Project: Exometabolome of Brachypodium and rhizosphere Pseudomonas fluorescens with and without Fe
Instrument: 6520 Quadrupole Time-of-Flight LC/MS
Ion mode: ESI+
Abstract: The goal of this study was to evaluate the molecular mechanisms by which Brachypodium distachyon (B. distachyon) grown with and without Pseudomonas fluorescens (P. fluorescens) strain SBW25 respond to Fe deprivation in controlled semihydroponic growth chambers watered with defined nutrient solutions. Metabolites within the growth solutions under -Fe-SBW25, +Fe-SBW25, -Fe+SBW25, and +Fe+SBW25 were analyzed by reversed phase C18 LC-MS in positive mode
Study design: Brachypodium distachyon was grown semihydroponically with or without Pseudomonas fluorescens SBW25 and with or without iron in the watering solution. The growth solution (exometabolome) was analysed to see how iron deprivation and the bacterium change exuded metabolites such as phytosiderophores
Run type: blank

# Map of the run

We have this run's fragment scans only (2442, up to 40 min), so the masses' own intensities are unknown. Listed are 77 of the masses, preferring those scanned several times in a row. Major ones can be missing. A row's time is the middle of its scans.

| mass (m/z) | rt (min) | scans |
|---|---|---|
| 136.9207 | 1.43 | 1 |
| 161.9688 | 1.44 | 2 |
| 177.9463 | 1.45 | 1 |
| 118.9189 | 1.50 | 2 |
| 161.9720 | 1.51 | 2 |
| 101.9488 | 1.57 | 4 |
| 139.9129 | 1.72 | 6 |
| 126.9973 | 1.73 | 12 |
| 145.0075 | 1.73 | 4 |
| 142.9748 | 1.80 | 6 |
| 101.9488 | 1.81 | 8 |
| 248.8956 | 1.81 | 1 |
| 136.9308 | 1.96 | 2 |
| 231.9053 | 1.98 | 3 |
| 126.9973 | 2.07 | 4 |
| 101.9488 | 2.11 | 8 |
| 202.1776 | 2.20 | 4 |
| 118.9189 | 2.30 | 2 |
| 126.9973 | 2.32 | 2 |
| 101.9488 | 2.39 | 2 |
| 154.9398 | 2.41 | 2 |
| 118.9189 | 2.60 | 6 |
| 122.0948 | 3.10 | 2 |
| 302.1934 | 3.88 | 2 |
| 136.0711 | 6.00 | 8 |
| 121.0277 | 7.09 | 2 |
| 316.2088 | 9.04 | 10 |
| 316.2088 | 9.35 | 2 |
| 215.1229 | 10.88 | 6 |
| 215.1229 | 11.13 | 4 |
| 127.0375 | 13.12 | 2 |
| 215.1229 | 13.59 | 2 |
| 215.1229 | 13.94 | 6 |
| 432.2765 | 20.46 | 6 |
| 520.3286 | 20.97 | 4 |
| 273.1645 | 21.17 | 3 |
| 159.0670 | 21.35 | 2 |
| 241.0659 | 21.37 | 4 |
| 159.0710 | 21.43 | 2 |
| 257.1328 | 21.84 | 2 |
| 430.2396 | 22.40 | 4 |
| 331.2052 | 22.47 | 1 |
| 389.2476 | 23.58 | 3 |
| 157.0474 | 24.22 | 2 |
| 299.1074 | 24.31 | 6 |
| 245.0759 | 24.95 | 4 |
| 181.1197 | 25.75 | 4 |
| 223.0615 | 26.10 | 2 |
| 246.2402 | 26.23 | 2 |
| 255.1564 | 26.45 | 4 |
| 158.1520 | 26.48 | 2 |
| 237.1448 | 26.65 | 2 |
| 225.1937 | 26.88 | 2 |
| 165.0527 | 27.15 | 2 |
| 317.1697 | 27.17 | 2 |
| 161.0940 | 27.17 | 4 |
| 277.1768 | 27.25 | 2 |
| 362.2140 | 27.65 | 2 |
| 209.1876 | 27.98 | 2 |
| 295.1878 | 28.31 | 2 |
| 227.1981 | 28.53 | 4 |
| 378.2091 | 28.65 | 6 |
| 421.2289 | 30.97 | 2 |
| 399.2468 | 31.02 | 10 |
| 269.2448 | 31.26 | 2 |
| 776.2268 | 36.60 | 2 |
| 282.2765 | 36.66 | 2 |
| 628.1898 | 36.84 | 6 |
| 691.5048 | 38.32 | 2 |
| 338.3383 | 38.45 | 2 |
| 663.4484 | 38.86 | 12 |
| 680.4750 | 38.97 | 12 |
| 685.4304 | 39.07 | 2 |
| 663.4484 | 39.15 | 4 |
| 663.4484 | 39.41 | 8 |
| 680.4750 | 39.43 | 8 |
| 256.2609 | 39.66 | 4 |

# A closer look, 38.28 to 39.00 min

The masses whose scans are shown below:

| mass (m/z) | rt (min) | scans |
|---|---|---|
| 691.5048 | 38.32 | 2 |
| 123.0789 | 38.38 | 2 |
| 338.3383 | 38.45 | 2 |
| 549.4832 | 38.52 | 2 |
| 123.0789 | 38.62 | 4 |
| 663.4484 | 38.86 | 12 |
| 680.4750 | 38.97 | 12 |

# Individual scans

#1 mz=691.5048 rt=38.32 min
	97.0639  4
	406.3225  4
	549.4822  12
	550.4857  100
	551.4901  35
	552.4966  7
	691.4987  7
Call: Ion formula C37H73NO8P+; adduct and structure open. The selected precursor is its M+1 isotope peak.

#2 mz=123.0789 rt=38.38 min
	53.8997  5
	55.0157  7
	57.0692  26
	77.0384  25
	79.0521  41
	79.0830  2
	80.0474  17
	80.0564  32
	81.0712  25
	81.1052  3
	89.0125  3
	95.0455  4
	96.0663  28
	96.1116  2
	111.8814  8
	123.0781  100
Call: Ion formula C8H11O+; adduct and structure open. This scan alone may not settle the call.

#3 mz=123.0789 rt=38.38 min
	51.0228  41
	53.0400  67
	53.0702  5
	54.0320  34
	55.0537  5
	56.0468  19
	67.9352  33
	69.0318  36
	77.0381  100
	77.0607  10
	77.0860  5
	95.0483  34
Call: Ion C8H11O+, likely [M+H]+ of C8H10O; structure open.

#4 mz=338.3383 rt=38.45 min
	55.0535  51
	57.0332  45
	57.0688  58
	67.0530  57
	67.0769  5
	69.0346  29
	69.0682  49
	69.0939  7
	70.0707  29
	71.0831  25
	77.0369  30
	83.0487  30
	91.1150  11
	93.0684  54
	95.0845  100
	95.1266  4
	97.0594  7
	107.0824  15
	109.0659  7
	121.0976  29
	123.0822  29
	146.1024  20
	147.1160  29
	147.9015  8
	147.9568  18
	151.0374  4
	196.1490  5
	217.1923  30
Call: Best ion formula, uncertain: C22H44NO+.
Peaks:
- m/z 55.0535 C4H7+
- m/z 57.0332 C3H5O+
- m/z 57.0688 C4H9+
- m/z 67.0530 C5H7+
- m/z 69.0682 C5H9+
- m/z 77.0369 C6H5+
- m/z 83.0487 C5H7O+
- m/z 93.0684 C7H9+
- m/z 95.0845 C7H11+
- m/z 147.1160 C11H15+

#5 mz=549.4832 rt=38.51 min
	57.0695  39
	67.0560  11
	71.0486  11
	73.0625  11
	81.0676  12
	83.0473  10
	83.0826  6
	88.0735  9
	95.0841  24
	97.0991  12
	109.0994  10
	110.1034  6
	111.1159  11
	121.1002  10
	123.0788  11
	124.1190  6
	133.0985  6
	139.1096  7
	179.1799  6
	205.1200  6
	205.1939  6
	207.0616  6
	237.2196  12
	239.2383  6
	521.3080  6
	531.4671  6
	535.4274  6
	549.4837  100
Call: Best ion formula, uncertain: C35H65O4+.

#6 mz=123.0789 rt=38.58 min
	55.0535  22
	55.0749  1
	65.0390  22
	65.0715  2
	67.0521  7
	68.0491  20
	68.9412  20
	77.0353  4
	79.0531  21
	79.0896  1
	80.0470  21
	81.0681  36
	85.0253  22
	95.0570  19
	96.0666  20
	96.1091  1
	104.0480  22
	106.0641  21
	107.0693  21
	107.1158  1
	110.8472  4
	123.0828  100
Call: Mass differences fit C2H2O to 81.0681. Low-mass fragments fit 79.0531 C6H7+, 68.0491 C4H6N+, 65.0390 C5H5+, 55.0535 C4H7+. No confident formula. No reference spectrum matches.

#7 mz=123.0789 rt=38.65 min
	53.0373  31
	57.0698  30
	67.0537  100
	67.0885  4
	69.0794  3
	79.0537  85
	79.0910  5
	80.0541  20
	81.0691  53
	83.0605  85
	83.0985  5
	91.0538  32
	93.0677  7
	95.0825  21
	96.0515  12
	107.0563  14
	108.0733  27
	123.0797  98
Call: Best ion formula, uncertain: C8H11O+.
Peaks:
- m/z 53.0373 C4H5+ (loss of C4H6O)
- m/z 57.0698 C4H9+ (loss of C4H2O)
- m/z 67.0537 C5H7+ (loss of C3H4O)
- m/z 79.0537 C6H7+ (loss of C2H4O)
- m/z 81.0691 C6H9+ (loss of C2H2O)
- m/z 91.0538 C7H7+ (loss of CH4O)
- m/z 123.0797 C8H11O+ precursor
Ranked candidates for C8H10O [M+H]+:
- 9-oxatricyclo[4.2.1.02,5]non-2(5)-ene, C1CC2=C1C1CCC2O1 14%
- 5-methyl-2-methylidenehexa-3,5-dienal, C=C(C)C=CC(=C)C=O 3%
- 7-methyl-5-oxatetracyclo[4.2.0.01,7.02,4]octane, CC12CC13C1CC1OC23 3%
- none of these 80%

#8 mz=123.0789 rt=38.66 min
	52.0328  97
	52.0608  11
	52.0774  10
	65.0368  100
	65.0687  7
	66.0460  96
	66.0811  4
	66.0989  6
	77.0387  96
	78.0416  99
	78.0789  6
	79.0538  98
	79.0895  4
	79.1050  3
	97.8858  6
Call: Ion C8H11O+, likely [M+H]+ of C8H10O; structure open. Much of the strong signal is not assigned to this ion.

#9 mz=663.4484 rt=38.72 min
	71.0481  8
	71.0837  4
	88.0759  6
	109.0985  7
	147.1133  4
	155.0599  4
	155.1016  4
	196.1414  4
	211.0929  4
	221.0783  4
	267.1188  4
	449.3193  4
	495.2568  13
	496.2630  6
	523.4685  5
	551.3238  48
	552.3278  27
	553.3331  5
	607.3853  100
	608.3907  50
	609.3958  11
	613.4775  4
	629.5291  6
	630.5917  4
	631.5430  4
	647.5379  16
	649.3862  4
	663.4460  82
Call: Ion C42H64O4P+, likely [M+H]+ of C42H63O4P; structure open. This scan alone may not settle the call.
Peaks:
- m/z 71.0481 C4H7O+
- m/z 551.3238 C34H48O4P+
- m/z 607.3853 C38H56O4P+ (loss of C4H8)
- m/z 663.4460 C42H64O4P+ precursor
Ranked candidates for C42H63O4P [M+H]+:
- Tris(2,4-di-tert-butylphenyl)phosphate, CC(C)(C)c1ccc(OP(=O)(Oc2ccc(C(C)(C)C)cc2C(C)(C)C)Oc2ccc(C(C)(C)C)cc2C(C)(C)C)c(C(C)(C)C)c1 36%
- none of these 64%

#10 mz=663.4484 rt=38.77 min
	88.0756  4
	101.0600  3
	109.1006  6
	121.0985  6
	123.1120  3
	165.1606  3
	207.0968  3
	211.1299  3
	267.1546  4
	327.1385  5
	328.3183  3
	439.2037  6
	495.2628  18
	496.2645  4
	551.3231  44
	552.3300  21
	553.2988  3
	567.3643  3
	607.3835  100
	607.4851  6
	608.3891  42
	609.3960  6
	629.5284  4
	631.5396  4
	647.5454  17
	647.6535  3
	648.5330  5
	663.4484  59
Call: Ion C42H64O4P+, likely [M+H]+ of C42H63O4P; structure open. This scan alone may not settle the call.
Peaks:
- m/z 109.1006 C8H13+
- m/z 495.2628 C30H40O4P+
- m/z 551.3231 C34H48O4P+
- m/z 552.3300 C34H49O4P+•
- m/z 607.3835 C38H56O4P+ (loss of C4H8)
- m/z 663.4484 C42H64O4P+ precursor
Ranked candidates for C42H63O4P [M+H]+:
- Tris(2,4-di-tert-butylphenyl)phosphate, CC(C)(C)c1ccc(OP(=O)(Oc2ccc(C(C)(C)C)cc2C(C)(C)C)Oc2ccc(C(C)(C)C)cc2C(C)(C)C)c(C(C)(C)C)c1 36%
- none of these 64%

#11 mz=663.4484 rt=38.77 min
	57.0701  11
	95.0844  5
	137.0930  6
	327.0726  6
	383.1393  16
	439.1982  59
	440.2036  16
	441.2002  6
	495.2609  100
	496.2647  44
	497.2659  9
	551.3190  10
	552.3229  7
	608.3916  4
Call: Low-mass fragments fit 95.0844 C7H11+, 57.0701 C4H9+. No confident formula. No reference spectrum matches.

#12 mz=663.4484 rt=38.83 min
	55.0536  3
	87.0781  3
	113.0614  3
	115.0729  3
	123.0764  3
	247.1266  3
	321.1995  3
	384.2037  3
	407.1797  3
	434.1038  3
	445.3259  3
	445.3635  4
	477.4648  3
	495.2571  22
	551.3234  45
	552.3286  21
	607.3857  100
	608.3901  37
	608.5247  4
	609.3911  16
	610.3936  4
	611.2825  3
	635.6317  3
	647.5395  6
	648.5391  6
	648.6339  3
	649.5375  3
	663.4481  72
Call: Likely Tris(2,4-di-tert-butylphenyl)phosphate, CC(C)(C)c1ccc(OP(=O)(Oc2ccc(C(C)(C)C)cc2C(C)(C)C)Oc2ccc(C(C)(C)C)cc2C(C)(C)C)c(C(C)(C)C)c1 (C42H63O4P, [M+H]+). Class: Organic phosphoric acids and derivatives.
Peaks:
- m/z 551.3234 C34H48O4P+
- m/z 607.3857 C38H56O4P+ (loss of C4H8)
- m/z 663.4481 C42H64O4P+ precursor
Ranked candidates for C42H63O4P [M+H]+:
- Tris(2,4-di-tert-butylphenyl)phosphate, CC(C)(C)c1ccc(OP(=O)(Oc2ccc(C(C)(C)C)cc2C(C)(C)C)Oc2ccc(C(C)(C)C)cc2C(C)(C)C)c(C(C)(C)C)c1 84%
- none of these 16%

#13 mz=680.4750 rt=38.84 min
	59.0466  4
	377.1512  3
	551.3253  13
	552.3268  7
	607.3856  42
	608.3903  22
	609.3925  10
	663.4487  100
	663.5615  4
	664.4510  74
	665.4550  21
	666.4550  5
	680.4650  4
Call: [M+NH4]+ of C42H63O4P; best candidate, uncertain: Tris(2,4-di-tert-butylphenyl)phosphate, CC(C)(C)c1ccc(OP(=O)(Oc2ccc(C(C)(C)C)cc2C(C)(C)C)Oc2ccc(C(C)(C)C)cc2C(C)(C)C)c(C(C)(C)C)c1. Another ion of the same compound would help confirm this.
Peaks:
- m/z 551.3253 C34H48O4P+
- m/z 607.3856 C38H56O4P+ (loss of C4H11N)
- m/z 608.3903 C38H57O4P+•
- m/z 663.4487 C42H64O4P+ (loss of NH3)
- m/z 666.4550 C41H65NO4P+ (loss of CH2)

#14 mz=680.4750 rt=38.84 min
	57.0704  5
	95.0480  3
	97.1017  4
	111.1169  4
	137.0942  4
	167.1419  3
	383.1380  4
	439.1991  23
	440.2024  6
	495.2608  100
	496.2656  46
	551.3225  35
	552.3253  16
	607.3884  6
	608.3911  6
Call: [M+NH4]+ of C42H63O4P; a weak lead is Tris(2,4-di-tert-butylphenyl)phosphate, CC(C)(C)c1ccc(OP(=O)(Oc2ccc(C(C)(C)C)cc2C(C)(C)C)Oc2ccc(C(C)(C)C)cc2C(C)(C)C)c(C(C)(C)C)c1 or something close to it.
Peaks:
- m/z 57.0704 C4H9+
- m/z 383.1380 C22H24O4P+
- m/z 439.1991 C26H32O4P+
- m/z 495.2608 C30H40O4P+
- m/z 551.3225 C34H48O4P+
- m/z 607.3884 C38H56O4P+ (loss of C4H11N)
Ranked candidates for C42H63O4P [M+NH4]+:
- Tris(2,4-di-tert-butylphenyl)phosphate, CC(C)(C)c1ccc(OP(=O)(Oc2ccc(C(C)(C)C)cc2C(C)(C)C)Oc2ccc(C(C)(C)C)cc2C(C)(C)C)c(C(C)(C)C)c1 39%
- tris(3,5-ditert-butylphenyl) phosphate, CC(C)(C)c1cc(OP(=O)(Oc2cc(C(C)(C)C)cc(C(C)(C)C)c2)Oc2cc(C(C)(C)C)cc(C(C)(C)C)c2)cc(C(C)(C)C)c1 3%
- none of these 58%

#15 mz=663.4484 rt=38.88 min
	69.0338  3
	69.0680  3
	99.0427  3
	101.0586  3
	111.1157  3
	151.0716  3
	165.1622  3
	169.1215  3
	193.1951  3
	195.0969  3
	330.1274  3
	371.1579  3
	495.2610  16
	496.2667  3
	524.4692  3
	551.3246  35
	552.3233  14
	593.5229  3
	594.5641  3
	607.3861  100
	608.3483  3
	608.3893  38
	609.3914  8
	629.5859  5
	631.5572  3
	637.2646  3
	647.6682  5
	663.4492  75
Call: Likely Tris(2,4-di-tert-butylphenyl)phosphate, CC(C)(C)c1ccc(OP(=O)(Oc2ccc(C(C)(C)C)cc2C(C)(C)C)Oc2ccc(C(C)(C)C)cc2C(C)(C)C)c(C(C)(C)C)c1 (C42H63O4P, [M+H]+). Class: Organic phosphoric acids and derivatives. This scan alone may not settle the call.
Peaks:
- m/z 495.2610 C30H40O4P+
- m/z 551.3246 C34H48O4P+
- m/z 607.3861 C38H56O4P+ (loss of C4H8)
- m/z 663.4492 C42H64O4P+ precursor
Ranked candidates for C42H63O4P [M+H]+:
- Tris(2,4-di-tert-butylphenyl)phosphate, CC(C)(C)c1ccc(OP(=O)(Oc2ccc(C(C)(C)C)cc2C(C)(C)C)Oc2ccc(C(C)(C)C)cc2C(C)(C)C)c(C(C)(C)C)c1 77%
- tris(3,5-ditert-butylphenyl) phosphate, CC(C)(C)c1cc(OP(=O)(Oc2cc(C(C)(C)C)cc(C(C)(C)C)c2)Oc2cc(C(C)(C)C)cc(C(C)(C)C)c2)cc(C(C)(C)C)c1 3%
- none of these 20%

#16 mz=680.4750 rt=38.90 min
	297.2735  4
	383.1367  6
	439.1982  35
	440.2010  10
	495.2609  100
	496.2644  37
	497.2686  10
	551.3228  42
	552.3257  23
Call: Best ion formula, uncertain: C42H67NO4P+.
Peaks:
- m/z 383.1367 C22H24O4P+
- m/z 439.1982 C26H32O4P+
- m/z 495.2609 C30H40O4P+
- m/z 551.3228 C34H48O4P+

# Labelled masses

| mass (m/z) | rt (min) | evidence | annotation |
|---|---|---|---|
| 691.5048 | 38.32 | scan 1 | perhaps an isotope peak of C37H73NO8P+ |
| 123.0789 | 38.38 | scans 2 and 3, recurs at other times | probably C8H10O [M+H]+ (perhaps background, or a peak's tail) |
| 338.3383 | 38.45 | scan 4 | tentatively C22H44NO+ |
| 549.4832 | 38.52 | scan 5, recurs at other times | tentatively C35H65O4+ (perhaps background, or a peak's tail) |
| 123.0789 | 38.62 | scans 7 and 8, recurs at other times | probably C8H10O [M+H]+ (the spectrum may be mixed) (perhaps background, or a peak's tail) |
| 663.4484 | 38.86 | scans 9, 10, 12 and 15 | likely Tris(2,4-di-tert-butylphenyl)phosphate, C42H63O4P [M+H]+, usually a lab contaminant |
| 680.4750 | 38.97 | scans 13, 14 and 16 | tentatively Tris(2,4-di-tert-butylphenyl)phosphate, C42H63O4P [M+NH4]+, usually a lab contaminant |